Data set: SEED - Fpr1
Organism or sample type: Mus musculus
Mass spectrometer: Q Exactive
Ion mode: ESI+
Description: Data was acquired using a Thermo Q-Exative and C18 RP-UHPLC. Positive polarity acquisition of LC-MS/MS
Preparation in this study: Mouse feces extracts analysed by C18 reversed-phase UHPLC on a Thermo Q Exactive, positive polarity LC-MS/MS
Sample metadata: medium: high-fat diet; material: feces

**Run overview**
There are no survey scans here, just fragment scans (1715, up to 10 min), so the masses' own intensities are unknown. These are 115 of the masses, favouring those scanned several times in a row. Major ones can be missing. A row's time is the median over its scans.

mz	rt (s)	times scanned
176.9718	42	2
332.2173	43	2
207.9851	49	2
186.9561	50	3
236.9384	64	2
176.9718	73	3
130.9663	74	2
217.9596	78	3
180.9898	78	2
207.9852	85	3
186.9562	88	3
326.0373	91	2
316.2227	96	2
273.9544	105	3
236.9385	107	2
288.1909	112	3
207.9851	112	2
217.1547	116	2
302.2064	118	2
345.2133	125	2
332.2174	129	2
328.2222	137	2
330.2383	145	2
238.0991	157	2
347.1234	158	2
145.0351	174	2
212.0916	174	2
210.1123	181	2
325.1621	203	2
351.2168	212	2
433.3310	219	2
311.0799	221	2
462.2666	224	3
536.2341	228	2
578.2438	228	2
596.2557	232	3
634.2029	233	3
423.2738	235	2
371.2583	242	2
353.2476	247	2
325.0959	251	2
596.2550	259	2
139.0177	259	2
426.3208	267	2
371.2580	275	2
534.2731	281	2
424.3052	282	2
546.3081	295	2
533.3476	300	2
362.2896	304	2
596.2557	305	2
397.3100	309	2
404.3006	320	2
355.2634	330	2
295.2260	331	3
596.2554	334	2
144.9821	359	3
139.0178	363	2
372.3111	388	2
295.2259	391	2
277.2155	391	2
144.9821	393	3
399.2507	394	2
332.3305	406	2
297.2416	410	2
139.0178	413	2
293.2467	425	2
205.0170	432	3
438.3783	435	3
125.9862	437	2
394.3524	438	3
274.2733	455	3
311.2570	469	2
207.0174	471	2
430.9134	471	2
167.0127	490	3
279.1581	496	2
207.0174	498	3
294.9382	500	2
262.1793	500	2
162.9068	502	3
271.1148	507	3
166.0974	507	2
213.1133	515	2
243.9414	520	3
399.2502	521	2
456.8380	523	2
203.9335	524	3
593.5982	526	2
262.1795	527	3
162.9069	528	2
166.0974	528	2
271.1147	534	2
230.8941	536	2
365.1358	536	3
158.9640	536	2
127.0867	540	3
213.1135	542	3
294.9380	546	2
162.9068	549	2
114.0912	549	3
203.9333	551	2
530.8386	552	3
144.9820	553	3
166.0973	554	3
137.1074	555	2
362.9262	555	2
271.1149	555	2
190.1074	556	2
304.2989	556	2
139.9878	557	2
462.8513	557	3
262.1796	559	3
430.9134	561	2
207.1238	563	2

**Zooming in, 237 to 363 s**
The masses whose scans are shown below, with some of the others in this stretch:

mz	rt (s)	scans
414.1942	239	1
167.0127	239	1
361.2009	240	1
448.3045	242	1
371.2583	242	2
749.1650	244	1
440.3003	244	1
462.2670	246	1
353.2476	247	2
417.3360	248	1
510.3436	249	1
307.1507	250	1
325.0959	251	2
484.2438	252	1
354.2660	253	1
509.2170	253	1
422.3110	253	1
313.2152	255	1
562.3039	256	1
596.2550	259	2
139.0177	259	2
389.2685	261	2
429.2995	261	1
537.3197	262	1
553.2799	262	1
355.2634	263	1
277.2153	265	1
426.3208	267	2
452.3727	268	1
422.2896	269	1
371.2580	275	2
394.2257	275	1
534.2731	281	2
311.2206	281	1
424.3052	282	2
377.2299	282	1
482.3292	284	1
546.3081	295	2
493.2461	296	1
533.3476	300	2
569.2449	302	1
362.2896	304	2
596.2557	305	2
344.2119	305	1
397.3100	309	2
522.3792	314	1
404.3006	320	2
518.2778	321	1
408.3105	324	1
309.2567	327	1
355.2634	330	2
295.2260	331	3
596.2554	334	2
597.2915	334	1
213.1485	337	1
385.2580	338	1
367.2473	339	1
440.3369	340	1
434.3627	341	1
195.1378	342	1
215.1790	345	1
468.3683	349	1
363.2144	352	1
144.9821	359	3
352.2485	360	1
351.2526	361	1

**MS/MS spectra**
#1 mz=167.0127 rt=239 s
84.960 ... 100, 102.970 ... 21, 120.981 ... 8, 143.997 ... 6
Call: Reads as inorganic or metal-containing ion. Confidence 0.80.

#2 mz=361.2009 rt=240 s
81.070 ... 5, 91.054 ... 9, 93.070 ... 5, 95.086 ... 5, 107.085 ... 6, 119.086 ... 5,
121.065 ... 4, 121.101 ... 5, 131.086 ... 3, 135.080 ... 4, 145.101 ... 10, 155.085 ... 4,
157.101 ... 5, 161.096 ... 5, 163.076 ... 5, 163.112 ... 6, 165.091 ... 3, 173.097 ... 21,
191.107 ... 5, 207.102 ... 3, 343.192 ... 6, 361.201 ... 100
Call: Likely formula C21H28O5 ([M+H]+, ion C21H29O5+). Confidence 0.82.
Chance of each structure for C21H28O5 [M+H]+: CC12OCC3OC4=C5CC=C6CC(O)C(O)CC6(C)C5CCC4(CO1)C32: 0.10; Cortisone, CC12CCC(=O)C=C1CCC1C2C(=O)CC2(C)C1CCC2(O)C(=O)CO: 0.04; none of these: 0.86
Fragment ions: m/z 361.201 C21H29O5+ (precursor); m/z 343.192 C21H27O4+ loss of H2O; m/z 207.102 C12H15O3+ loss of C9H14O2; m/z 191.107 C12H15O2+ loss of C9H14O3; m/z 173.097 C12H13O+ loss of C9H16O4; m/z 165.091 C10H13O2+ loss of C11H16O3; m/z 163.112 C11H15O+ loss of C10H14O4; m/z 163.076 C10H11O2+ loss of C11H18O3; m/z 161.096 C11H13O+; m/z 157.101 C12H13+; m/z 155.085 C12H11+; m/z 145.101 C11H13+; m/z 135.080 C9H11O+; m/z 131.086 C10H11+; m/z 121.101 C9H13+; m/z 121.065 C8H9O+; m/z 119.086 C9H11+; m/z 107.085 C8H11+; m/z 95.086 C7H11+; m/z 93.070 C7H9+; m/z 91.054 C7H7+; m/z 81.070 C6H9+

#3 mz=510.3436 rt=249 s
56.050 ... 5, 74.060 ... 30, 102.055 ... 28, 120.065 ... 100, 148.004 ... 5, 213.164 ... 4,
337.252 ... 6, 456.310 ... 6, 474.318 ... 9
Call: [M+H]+ of C28H47NO7; a weak lead is Thr-CA, CC(O)C(NC(=O)CCC(C)C1CCC2C3C(O)CC4CC(O)CCC4(C)C3CC(O)C12C)C(=O)O or something close to it. Confidence 0.59.
Fragment ions: m/z 456.310 C28H42NO4+ loss of 3 H2O; m/z 213.164 C16H21+; m/z 120.065 C4H10NO3+; m/z 102.055 C4H8NO2+; m/z 74.060 C3H8NO+; m/z 56.050 C3H6N+

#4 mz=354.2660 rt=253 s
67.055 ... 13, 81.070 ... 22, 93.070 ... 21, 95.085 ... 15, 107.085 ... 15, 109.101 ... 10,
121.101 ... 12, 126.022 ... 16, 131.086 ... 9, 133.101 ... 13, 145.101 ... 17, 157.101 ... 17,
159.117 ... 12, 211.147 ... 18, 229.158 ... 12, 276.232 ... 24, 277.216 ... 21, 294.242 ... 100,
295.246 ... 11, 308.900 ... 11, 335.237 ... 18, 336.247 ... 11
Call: Fragments with one fitting formula: 145.101 C11H13+, 133.101 C10H13+, 131.086 C10H11+, 121.101 C9H13+, 109.101 C8H13+, 107.085 C8H11+, 95.085 C7H11+, 93.070 C7H9+, 81.070 C6H9+, 67.055 C5H7+. Formula: undetermined. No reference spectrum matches.

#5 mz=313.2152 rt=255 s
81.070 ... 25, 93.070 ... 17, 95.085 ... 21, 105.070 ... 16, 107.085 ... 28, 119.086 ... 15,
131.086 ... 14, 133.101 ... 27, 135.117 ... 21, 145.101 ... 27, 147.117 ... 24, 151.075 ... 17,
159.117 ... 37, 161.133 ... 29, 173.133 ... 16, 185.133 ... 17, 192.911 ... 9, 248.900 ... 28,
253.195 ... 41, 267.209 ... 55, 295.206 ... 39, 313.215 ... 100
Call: Composition C21H29O2+; not identified further. Confidence 0.99.
Fragment ions: m/z 313.215 C21H29O2+ (precursor); m/z 295.206 C21H27O+ loss of H2O; m/z 253.195 C19H25+ loss of C2H4O2; m/z 185.133 C14H17+ loss of C7H12O2; m/z 173.133 C13H17+ loss of C8H12O2; m/z 161.133 C12H17+ loss of C9H12O2; m/z 159.117 C12H15+ loss of C9H14O2; m/z 151.075 C9H11O2+ loss of C12H18; m/z 147.117 C11H15+ loss of C10H14O2; m/z 145.101 C11H13+ loss of C10H16O2; m/z 135.117 C10H15+ loss of C11H14O2; m/z 133.101 C10H13+ loss of C11H16O2; m/z 131.086 C10H11+ loss of C11H18O2; m/z 119.086 C9H11+ loss of C12H18O2; m/z 107.085 C8H11+; m/z 105.070 C8H9+; m/z 95.085 C7H11+; m/z 93.070 C7H9+; m/z 81.070 C6H9+

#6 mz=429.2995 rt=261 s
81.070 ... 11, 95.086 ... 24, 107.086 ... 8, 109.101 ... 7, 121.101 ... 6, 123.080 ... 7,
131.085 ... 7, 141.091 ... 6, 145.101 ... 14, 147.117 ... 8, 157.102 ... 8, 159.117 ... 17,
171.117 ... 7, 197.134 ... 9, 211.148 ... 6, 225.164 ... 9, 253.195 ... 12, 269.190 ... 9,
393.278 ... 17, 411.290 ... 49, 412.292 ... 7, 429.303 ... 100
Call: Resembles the [M+H-2H2O]+ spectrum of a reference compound (CC(CCCC(CO)C(=O)O)C1CCC2C3C(O)CC4CC(O)CCC4(C)C3CC(O)C12C, m/z 431.3156); the precursor differs by -H2. That gives C27H41O4+. Treat the relationship as a lead only.
Fragment ions: m/z 429.303 C27H41O4+ (precursor); m/z 411.290 C27H39O3+ loss of H2O; m/z 393.278 C27H37O2+ loss of 2 H2O; m/z 253.195 C19H25+ loss of C8H16O4; m/z 225.164 C17H21+; m/z 211.148 C16H19+; m/z 171.117 C13H15+; m/z 159.117 C12H15+; m/z 157.102 C12H13+; m/z 147.117 C11H15+; m/z 145.101 C11H13+; m/z 141.091 C8H13O2+; m/z 131.085 C10H11+; m/z 121.101 C9H13+; m/z 109.101 C8H13+; m/z 107.086 C8H11+; m/z 95.086 C7H11+

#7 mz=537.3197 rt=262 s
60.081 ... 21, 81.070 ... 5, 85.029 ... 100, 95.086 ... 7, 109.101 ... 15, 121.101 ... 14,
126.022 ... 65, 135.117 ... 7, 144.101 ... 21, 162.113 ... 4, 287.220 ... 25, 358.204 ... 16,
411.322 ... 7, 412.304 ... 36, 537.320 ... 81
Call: Likely formula C25H48N2O8S ([M+H]+, ion C25H49N2O8S+). Confidence 0.96.
Chance of each structure for C25H48N2O8S [M+H]+: C[N+](C)(C)CC(CC(=O)[O-])OC(=O)CCCCCCCCCCCCCCC(=O)NCCS(=O)(=O)O (in silico): 0.21; none of these: 0.79
Fragment ions: m/z 537.320 C25H49N2O8S+ (precursor); m/z 412.304 C23H42NO5+ loss of C2H7NO3S; m/z 411.322 C23H43N2O4+ loss of C2H6O4S; m/z 358.204 C18H32NO4S+ loss of C7H17NO4; m/z 162.113 C7H16NO3+; m/z 144.101 C7H14NO2+; m/z 135.117 C10H15+; m/z 126.022 C2H8NO3S+; m/z 121.101 C9H13+; m/z 109.101 C8H13+; m/z 95.086 C7H11+; m/z 85.029 C4H5O2+; m/z 81.070 C6H9+; m/z 60.081 C3H10N+

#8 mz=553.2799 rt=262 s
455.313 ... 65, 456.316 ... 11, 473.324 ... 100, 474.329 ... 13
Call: Likely formula C27H46O8S ([M+Na]+, ion C27H46NaO8S+). Confidence 0.97.
Fragment ions: m/z 473.324 C27H46NaO5+ loss of SO3; m/z 455.313 C27H44NaO4+ loss of H2O4S

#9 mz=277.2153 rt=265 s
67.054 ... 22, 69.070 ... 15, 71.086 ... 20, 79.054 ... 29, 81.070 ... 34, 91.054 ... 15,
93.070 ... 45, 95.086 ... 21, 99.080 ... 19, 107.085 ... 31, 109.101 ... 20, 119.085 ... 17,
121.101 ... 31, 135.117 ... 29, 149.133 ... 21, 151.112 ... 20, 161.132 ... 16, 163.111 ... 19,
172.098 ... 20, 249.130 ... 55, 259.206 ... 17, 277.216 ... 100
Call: Composition C18H29O2+; not identified further. Confidence 1.00.
Fragment ions: m/z 277.216 C18H29O2+ (precursor); m/z 259.206 C18H27O+ loss of H2O; m/z 163.111 C11H15O+ loss of C7H14O; m/z 161.132 C12H17+ loss of C6H12O2; m/z 151.112 C10H15O+ loss of C8H14O; m/z 149.133 C11H17+ loss of C7H12O2; m/z 135.117 C10H15+ loss of C8H14O2; m/z 121.101 C9H13+ loss of C9H16O2; m/z 119.085 C9H11+ loss of C9H18O2; m/z 109.101 C8H13+ loss of C10H16O2; m/z 107.085 C8H11+ loss of C10H18O2; m/z 99.080 C6H11O+ loss of C12H18O; m/z 95.086 C7H11+ loss of C11H18O2; m/z 93.070 C7H9+ loss of C11H20O2; m/z 91.054 C7H7+ loss of C11H22O2; m/z 81.070 C6H9+ loss of C12H20O2; m/z 79.054 C6H7+ loss of C12H22O2; m/z 71.086 C5H11+; m/z 69.070 C5H9+; m/z 67.054 C5H7+

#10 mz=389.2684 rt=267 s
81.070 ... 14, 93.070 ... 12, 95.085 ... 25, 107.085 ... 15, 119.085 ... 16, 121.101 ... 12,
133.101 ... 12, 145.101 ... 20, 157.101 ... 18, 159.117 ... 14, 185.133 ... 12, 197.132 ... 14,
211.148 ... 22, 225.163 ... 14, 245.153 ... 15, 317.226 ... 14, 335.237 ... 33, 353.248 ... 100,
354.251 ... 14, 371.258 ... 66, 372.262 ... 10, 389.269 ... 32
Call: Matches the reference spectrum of 3alpha,6beta,7beta,12alpha-Tetrahydroxy-5beta-cholan-24-oic Acid. Formula C24H40O6, ion [M+H-2H2O]+, structure CC12C(O)CC3C(C(O)C(O)C4CC(O)CCC43C)C1CCC2C(C)CCC(=O)O. Could also be 2b-Hydroxycholate (CC(CCC(=O)O)C1CCC2C3C(O)CC4CC(O)C(O)CC4(C)C3CC(O)C12C).
Fragment ions: m/z 389.269 C24H37O4+ (precursor); m/z 371.258 C24H35O3+ loss of H2O; m/z 353.248 C24H33O2+ loss of 2 H2O; m/z 335.237 C24H31O+ loss of 3 H2O; m/z 317.226 C24H29+; m/z 245.153 C16H21O2+ loss of C8H16O2; m/z 225.163 C17H21+ loss of C7H16O4; m/z 211.148 C16H19+ loss of C8H18O4; m/z 197.132 C15H17+ loss of C9H20O4; m/z 185.133 C14H17+; m/z 159.117 C12H15+; m/z 157.101 C12H13+; m/z 145.101 C11H13+; m/z 133.101 C10H13+; m/z 119.085 C9H11+; m/z 107.085 C8H11+; m/z 95.085 C7H11+

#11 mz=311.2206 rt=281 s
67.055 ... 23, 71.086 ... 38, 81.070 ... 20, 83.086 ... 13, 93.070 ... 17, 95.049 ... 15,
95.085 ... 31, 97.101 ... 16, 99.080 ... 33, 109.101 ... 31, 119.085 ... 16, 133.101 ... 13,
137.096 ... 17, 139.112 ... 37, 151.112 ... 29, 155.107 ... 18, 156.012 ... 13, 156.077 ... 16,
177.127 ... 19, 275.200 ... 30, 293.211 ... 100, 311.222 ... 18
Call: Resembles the [M+H]+ spectrum of FA 18:2;O (m/z 297.2424); the precursor differs by +O -H2. So [M+H]+ of C18H30O4. The link is tentative.
Fragment ions: m/z 311.222 C18H31O4+ (precursor); m/z 293.211 C18H29O3+ loss of H2O; m/z 275.200 C18H27O2+ loss of 2 H2O; m/z 177.127 C12H17O+ loss of C6H14O3; m/z 151.112 C10H15O+ loss of C8H16O3; m/z 137.096 C9H13O+ loss of C9H18O3; m/z 133.101 C10H13+ loss of C8H18O4; m/z 119.085 C9H11+ loss of C9H20O4; m/z 109.101 C8H13+; m/z 99.080 C6H11O+; m/z 97.101 C7H13+; m/z 95.085 C7H11+; m/z 95.049 C6H7O+; m/z 93.070 C7H9+; m/z 83.086 C6H11+; m/z 81.070 C6H9+; m/z 71.086 C5H11+; m/z 67.055 C5H7+

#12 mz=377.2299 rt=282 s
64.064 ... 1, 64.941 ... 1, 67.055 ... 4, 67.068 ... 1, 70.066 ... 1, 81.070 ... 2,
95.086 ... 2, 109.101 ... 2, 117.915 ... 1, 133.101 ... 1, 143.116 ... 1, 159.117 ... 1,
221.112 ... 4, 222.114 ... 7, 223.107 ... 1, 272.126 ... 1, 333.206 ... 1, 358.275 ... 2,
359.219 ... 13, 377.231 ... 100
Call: Likely formula C20H34O5 ([M+Na]+, ion C20H34NaO5+). Confidence 0.93. Class: Fatty Acyls.
Chance of each structure for C20H34O5 [M+Na]+: dinoprost, CCCCCC(O)C=CC1C(O)CC(O)C1CC=CCCCC(=O)O: 0.31; 6-beta-Prostaglandin I1, CCCCCC(O)C=CC1C(O)CC2OC(CCCCC(=O)O)CC21: 0.12; CCCCCC=CCC(O)C=CC1C(O)CC(O)C1CCCC(=O)O: 0.05; 5-F2c-IsoP, CCCCCC=CCC1C(O)CC(O)C1C=CC(O)CCCC(=O)O: 0.05; Prostaglandin H1, CCCCCC(O)C=CC1C2CC(OO2)C1CCCCCCC(=O)O: 0.05; none of these: 0.42
Fragment ions: m/z 377.231 C20H34NaO5+ (precursor); m/z 359.219 C20H32NaO4+ loss of H2O; m/z 159.117 C12H15+; m/z 133.101 C10H13+; m/z 109.101 C8H13+; m/z 95.086 C7H11+; m/z 81.070 C6H9+; m/z 67.055 C5H7+

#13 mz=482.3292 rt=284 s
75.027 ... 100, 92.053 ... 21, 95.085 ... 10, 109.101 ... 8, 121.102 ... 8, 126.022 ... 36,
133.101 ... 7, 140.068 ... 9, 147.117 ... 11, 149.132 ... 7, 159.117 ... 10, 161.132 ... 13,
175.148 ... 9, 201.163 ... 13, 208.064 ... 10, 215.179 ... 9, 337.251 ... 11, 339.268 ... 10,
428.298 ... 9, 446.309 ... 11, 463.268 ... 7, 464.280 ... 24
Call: Likely formula C27H47NO4S ([M+H]+, ion C27H48NO4S+). Confidence 0.97.
Chance of each structure for C27H47NO4S [M+H]+: CSCCNC(=O)CCC(C)C1CCC2C3C(O)C(O)C4CC(O)CCC4(C)C3CCC12C: 0.46; CSCCNC(=O)CCC(C)C1CCC2C3C(O)CC4CC(O)CCC4(C)C3CC(O)C12C: 0.16; none of these: 0.38
Fragment ions: m/z 446.309 C27H44NO2S+ loss of 2 H2O; m/z 428.298 C27H42NOS+ loss of 3 H2O; m/z 339.268 C24H35O+; m/z 215.179 C16H23+; m/z 208.064 C7H14NO4S+; m/z 201.163 C15H21+; m/z 175.148 C13H19+; m/z 161.132 C12H17+; m/z 159.117 C12H15+; m/z 149.132 C11H17+; m/z 147.117 C11H15+; m/z 133.101 C10H13+; m/z 126.022 C2H8NO3S+; m/z 121.102 C9H13+; m/z 109.101 C8H13+; m/z 95.085 C7H11+; m/z 92.053 C3H10NS+; m/z 75.027 C3H7S+

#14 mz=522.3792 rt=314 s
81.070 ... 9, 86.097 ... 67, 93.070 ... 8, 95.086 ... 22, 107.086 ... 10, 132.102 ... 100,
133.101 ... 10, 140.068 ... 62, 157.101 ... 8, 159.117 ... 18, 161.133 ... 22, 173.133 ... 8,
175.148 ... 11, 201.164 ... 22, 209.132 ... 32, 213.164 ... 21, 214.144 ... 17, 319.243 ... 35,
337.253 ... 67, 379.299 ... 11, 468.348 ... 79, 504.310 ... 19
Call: Likely Leucocholic acid, CC(C)CC(NC(=O)CCC(C)C1CCC2C3C(O)CC4CC(O)CCC4(C)C3CC(O)C12C)C(=O)O or a close isomer (C30H51NO6, [M+H]+). Confidence 0.87.
Fragment ions: m/z 468.348 C30H46NO3+ loss of 3 H2O; m/z 379.299 C27H39O+; m/z 214.144 C11H20NO3+; m/z 213.164 C16H21+; m/z 209.132 C16H17+; m/z 201.164 C15H21+; m/z 175.148 C13H19+; m/z 173.133 C13H17+; m/z 161.133 C12H17+; m/z 159.117 C12H15+; m/z 157.101 C12H13+; m/z 133.101 C10H13+; m/z 132.102 C6H14NO2+; m/z 107.086 C8H11+; m/z 95.086 C7H11+; m/z 93.070 C7H9+; m/z 86.097 C5H12N+; m/z 81.070 C6H9+

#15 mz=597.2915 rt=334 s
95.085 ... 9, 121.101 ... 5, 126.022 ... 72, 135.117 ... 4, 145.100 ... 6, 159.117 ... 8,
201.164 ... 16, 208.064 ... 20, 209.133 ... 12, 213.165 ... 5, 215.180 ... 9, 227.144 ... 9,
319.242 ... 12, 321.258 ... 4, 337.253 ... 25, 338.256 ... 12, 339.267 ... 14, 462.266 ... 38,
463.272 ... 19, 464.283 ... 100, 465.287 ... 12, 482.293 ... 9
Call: Fragments with one fitting formula: 159.117 C12H15+, 121.101 C9H13+, 95.085 C7H11+. Formula: undetermined. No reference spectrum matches.

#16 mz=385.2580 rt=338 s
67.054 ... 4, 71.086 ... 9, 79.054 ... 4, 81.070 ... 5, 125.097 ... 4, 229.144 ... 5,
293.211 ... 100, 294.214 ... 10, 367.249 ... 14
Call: A weak lead: MG 18:3;O2, C21H36O6, [M+H]+. Confidence 0.59.
Fragment ions: m/z 367.249 C21H35O5+ loss of H2O; m/z 293.211 C18H29O3+ loss of C3H8O3; m/z 229.144 C12H21O4+ loss of C9H16O2; m/z 125.097 C8H13O+; m/z 81.070 C6H9+; m/z 79.054 C6H7+; m/z 71.086 C5H11+; m/z 67.054 C5H7+

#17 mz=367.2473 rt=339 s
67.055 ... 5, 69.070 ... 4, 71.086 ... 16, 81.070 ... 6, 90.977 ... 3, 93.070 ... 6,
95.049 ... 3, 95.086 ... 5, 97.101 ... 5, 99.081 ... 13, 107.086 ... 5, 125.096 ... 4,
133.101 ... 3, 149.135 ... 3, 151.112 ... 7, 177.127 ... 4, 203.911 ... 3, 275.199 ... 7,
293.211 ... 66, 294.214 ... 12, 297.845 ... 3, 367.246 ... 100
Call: Elutes with scan 16, and together they fit one molecule, C21H36O6, as [M+H]+ there and [M+H-H2O]+ here. The ion is then C21H35O5+.
Fragment ions: m/z 367.246 C21H35O5+ (precursor); m/z 293.211 C18H29O3+ loss of C3H6O2; m/z 177.127 C12H17O+ loss of C9H18O4; m/z 151.112 C10H15O+; m/z 133.101 C10H13+; m/z 125.096 C8H13O+; m/z 107.086 C8H11+; m/z 99.081 C6H11O+; m/z 97.101 C7H13+; m/z 95.086 C7H11+; m/z 95.049 C6H7O+; m/z 93.070 C7H9+; m/z 81.070 C6H9+; m/z 71.086 C5H11+; m/z 69.070 C5H9+; m/z 67.055 C5H7+

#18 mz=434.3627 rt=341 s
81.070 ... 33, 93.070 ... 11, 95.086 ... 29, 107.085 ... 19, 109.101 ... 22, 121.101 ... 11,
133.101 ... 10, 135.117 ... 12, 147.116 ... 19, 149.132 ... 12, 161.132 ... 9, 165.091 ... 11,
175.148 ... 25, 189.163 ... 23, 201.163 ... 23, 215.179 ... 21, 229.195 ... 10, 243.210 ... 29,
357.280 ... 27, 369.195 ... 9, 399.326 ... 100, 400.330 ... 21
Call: Composition C27H48NO3+; not identified further. Confidence 1.00.
Fragment ions: m/z 399.326 C27H43O2+ loss of H2O + NH3; m/z 357.280 C24H37O2+; m/z 243.210 C18H27+ loss of C9H21NO3; m/z 229.195 C17H25+; m/z 215.179 C16H23+; m/z 201.163 C15H21+; m/z 189.163 C14H21+; m/z 175.148 C13H19+; m/z 165.091 C10H13O2+; m/z 161.132 C12H17+; m/z 149.132 C11H17+; m/z 147.116 C11H15+; m/z 135.117 C10H15+; m/z 133.101 C10H13+; m/z 121.101 C9H13+; m/z 109.101 C8H13+; m/z 107.085 C8H11+; m/z 95.086 C7H11+; m/z 93.070 C7H9+; m/z 81.070 C6H9+

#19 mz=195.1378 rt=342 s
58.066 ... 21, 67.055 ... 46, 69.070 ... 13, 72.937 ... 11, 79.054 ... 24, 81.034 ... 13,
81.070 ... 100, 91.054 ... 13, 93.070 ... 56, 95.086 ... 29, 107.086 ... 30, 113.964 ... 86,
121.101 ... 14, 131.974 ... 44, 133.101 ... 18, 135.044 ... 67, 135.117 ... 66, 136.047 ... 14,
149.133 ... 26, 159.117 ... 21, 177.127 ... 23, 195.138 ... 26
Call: Composition C12H19O2+; not identified further. Confidence 1.00.
Fragment ions: m/z 195.138 C12H19O2+ (precursor); m/z 177.127 C12H17O+ loss of H2O; m/z 159.117 C12H15+ loss of 2 H2O; m/z 149.133 C11H17+ loss of CH2O2; m/z 135.117 C10H15+ loss of C2H4O2; m/z 133.101 C10H13+ loss of C2H6O2; m/z 121.101 C9H13+ loss of C3H6O2; m/z 107.086 C8H11+ loss of C4H8O2; m/z 95.086 C7H11+ loss of C5H8O2; m/z 93.070 C7H9+ loss of C5H10O2; m/z 91.054 C7H7+ loss of C5H12O2; m/z 81.070 C6H9+ loss of C6H10O2; m/z 81.034 C5H5O+ loss of C7H14O; m/z 79.054 C6H7+ loss of C6H12O2; m/z 69.070 C5H9+ loss of C7H10O2; m/z 67.055 C5H7+ loss of C7H12O2

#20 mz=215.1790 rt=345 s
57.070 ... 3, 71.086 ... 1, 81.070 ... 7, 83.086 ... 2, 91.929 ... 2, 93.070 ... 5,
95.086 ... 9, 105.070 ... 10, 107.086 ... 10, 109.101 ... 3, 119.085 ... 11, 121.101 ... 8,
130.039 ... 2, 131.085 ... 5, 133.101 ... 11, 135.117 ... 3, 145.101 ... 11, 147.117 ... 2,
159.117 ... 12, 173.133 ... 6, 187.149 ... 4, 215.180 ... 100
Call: Composition C16H23+; not identified further. Confidence 1.00.
Fragment ions: m/z 215.180 C16H23+ (precursor); m/z 187.149 C14H19+ loss of C2H4; m/z 173.133 C13H17+ loss of C3H6; m/z 159.117 C12H15+ loss of C4H8; m/z 147.117 C11H15+ loss of C5H8; m/z 145.101 C11H13+ loss of C5H10; m/z 135.117 C10H15+ loss of C6H8; m/z 133.101 C10H13+ loss of C6H10; m/z 131.085 C10H11+ loss of C6H12; m/z 121.101 C9H13+ loss of C7H10; m/z 119.085 C9H11+ loss of C7H12; m/z 109.101 C8H13+ loss of C8H10; m/z 107.086 C8H11+ loss of C8H12; m/z 105.070 C8H9+ loss of C8H14; m/z 95.086 C7H11+ loss of C9H12; m/z 93.070 C7H9+ loss of C9H14; m/z 83.086 C6H11+ loss of C10H12; m/z 81.070 C6H9+ loss of C10H14; m/z 71.086 C5H11+ loss of C11H12; m/z 57.070 C4H9+ loss of C12H14

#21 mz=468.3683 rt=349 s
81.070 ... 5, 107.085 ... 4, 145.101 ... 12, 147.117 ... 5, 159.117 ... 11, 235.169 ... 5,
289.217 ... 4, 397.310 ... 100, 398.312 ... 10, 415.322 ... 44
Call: Level 3: C27H46O5 | [M+NH4]+ | trihydroxycholestanoic acid or isomer | CC(CCCC(C)C1CCC2C3C(O)CC4CC(O)CCC4(C)C3CC(O)C12C)C(=O)O.
Fragment ions: m/z 415.322 C27H43O3+ loss of 2 H2O + NH3; m/z 397.310 C27H41O2+; m/z 235.169 C15H23O2+; m/z 159.117 C12H15+; m/z 147.117 C11H15+; m/z 145.101 C11H13+; m/z 107.085 C8H11+; m/z 81.070 C6H9+

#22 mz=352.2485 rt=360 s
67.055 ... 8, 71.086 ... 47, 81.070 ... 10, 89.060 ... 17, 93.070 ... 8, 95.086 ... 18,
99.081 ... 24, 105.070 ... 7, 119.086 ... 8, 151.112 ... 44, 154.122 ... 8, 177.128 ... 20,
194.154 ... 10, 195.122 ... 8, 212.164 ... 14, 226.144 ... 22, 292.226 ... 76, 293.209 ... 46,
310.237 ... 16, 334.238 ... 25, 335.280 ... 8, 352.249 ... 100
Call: Composition C20H34NO4+; not identified further. Confidence 0.99.
Fragment ions: m/z 352.249 C20H34NO4+ (precursor); m/z 334.238 C20H32NO3+ loss of H2O; m/z 310.237 C18H32NO3+ loss of C2H2O; m/z 292.226 C18H30NO2+ loss of C2H4O2; m/z 226.144 C12H20NO3+ loss of C8H14O; m/z 212.164 C12H22NO2+ loss of C8H12O2; m/z 194.154 C12H20NO+ loss of C8H14O3; m/z 177.128 C12H17O+ loss of C8H17NO3; m/z 154.122 C9H16NO+ loss of C11H18O3; m/z 151.112 C10H15O+; m/z 119.086 C9H11+; m/z 105.070 C8H9+; m/z 99.081 C6H11O+; m/z 95.086 C7H11+; m/z 93.070 C7H9+; m/z 81.070 C6H9+; m/z 71.086 C5H11+; m/z 67.055 C5H7+

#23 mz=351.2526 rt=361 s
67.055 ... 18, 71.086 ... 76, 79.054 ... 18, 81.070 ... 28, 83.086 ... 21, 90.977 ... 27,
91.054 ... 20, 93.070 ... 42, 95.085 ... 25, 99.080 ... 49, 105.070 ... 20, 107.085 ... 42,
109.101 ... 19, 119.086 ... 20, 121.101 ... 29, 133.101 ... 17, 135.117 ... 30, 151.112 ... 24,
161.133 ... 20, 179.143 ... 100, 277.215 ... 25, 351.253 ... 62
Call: Composition C21H35O4+; not identified further. Confidence 1.00.
Fragment ions: m/z 351.253 C21H35O4+ (precursor); m/z 277.215 C18H29O2+ loss of C3H6O2; m/z 179.143 C12H19O+ loss of C9H16O3; m/z 161.133 C12H17+ loss of C9H18O4; m/z 151.112 C10H15O+; m/z 135.117 C10H15+; m/z 133.101 C10H13+; m/z 121.101 C9H13+; m/z 119.086 C9H11+; m/z 109.101 C8H13+; m/z 107.085 C8H11+; m/z 105.070 C8H9+; m/z 99.080 C6H11O+; m/z 95.085 C7H11+; m/z 93.070 C7H9+; m/z 91.054 C7H7+; m/z 83.086 C6H11+; m/z 81.070 C6H9+; m/z 79.054 C6H7+; m/z 71.086 C5H11+; m/z 67.055 C5H7+

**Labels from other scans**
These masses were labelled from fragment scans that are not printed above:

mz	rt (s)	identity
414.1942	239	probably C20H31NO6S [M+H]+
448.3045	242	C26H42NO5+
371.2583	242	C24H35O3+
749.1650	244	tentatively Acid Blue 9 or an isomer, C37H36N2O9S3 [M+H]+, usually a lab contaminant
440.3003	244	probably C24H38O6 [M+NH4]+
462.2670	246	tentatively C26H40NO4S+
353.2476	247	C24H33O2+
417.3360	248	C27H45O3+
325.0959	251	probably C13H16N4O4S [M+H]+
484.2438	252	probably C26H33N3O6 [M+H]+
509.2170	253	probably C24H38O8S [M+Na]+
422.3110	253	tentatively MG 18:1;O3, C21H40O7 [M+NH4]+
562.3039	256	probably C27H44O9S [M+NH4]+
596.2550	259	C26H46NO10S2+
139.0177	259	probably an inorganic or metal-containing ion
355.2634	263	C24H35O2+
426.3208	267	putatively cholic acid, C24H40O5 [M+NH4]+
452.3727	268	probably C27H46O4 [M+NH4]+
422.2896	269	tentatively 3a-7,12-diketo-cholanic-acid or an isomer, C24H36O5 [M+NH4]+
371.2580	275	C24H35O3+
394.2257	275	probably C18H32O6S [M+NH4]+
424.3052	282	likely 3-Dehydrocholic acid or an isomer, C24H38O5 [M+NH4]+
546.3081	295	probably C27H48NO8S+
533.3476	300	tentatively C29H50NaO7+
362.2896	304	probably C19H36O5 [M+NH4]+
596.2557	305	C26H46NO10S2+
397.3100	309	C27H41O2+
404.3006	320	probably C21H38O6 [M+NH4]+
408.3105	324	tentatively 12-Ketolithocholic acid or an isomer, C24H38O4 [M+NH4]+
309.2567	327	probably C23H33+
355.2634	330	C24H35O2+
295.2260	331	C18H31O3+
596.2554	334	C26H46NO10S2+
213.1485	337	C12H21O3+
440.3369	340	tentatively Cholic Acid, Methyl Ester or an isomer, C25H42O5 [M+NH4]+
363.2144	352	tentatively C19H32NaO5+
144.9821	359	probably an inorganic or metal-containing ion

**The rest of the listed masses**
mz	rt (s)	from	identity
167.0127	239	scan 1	probably an inorganic or metal-containing ion
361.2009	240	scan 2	probably C21H28O5 [M+H]+
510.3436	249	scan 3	tentatively Thr-CA or an isomer, C28H47NO7 [M+H]+
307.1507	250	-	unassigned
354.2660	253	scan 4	unassigned
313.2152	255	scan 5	C21H29O2+
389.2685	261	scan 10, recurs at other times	putatively 3alpha,6beta,7beta,12alpha-Tetrahydroxy-5beta-cholan-24-oic Acid or an isomer, C24H40O6 [M+H-2H2O]+ (perhaps background, or a peak's tail)
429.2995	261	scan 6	C27H41O4+
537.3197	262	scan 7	probably C25H48N2O8S [M+H]+
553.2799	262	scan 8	probably C27H46O8S [M+Na]+
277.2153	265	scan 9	C18H29O2+
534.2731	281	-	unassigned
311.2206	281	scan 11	probably C18H30O4 [M+H]+
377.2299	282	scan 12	probably C20H34O5 [M+Na]+
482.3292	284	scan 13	probably C27H47NO4S [M+H]+
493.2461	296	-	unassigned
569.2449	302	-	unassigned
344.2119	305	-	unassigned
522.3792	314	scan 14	likely Leucocholic acid or an isomer, C30H51NO6 [M+H]+
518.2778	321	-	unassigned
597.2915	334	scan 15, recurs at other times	unassigned (perhaps background, or a peak's tail)
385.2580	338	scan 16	tentatively MG 18:3;O2, C21H36O6 [M+H]+
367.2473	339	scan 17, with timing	probably [M+H-H2O]+ of the molecule that gives 385.2580 (tentatively MG 18:3;O2)
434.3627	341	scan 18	C27H48NO3+
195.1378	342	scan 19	C12H19O2+
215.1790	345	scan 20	C16H23+
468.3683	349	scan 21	tentatively trihydroxycholestanoic acid or an isomer, C27H46O5 [M+NH4]+
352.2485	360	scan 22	C20H34NO4+
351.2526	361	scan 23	C21H35O4+

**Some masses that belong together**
- At 338 s, 2 masses probably come from one molecule, tentatively MG 18:3;O2 (C21H36O6): 385.2580 [M+H]+ and 367.2473 [M+H-H2O]+.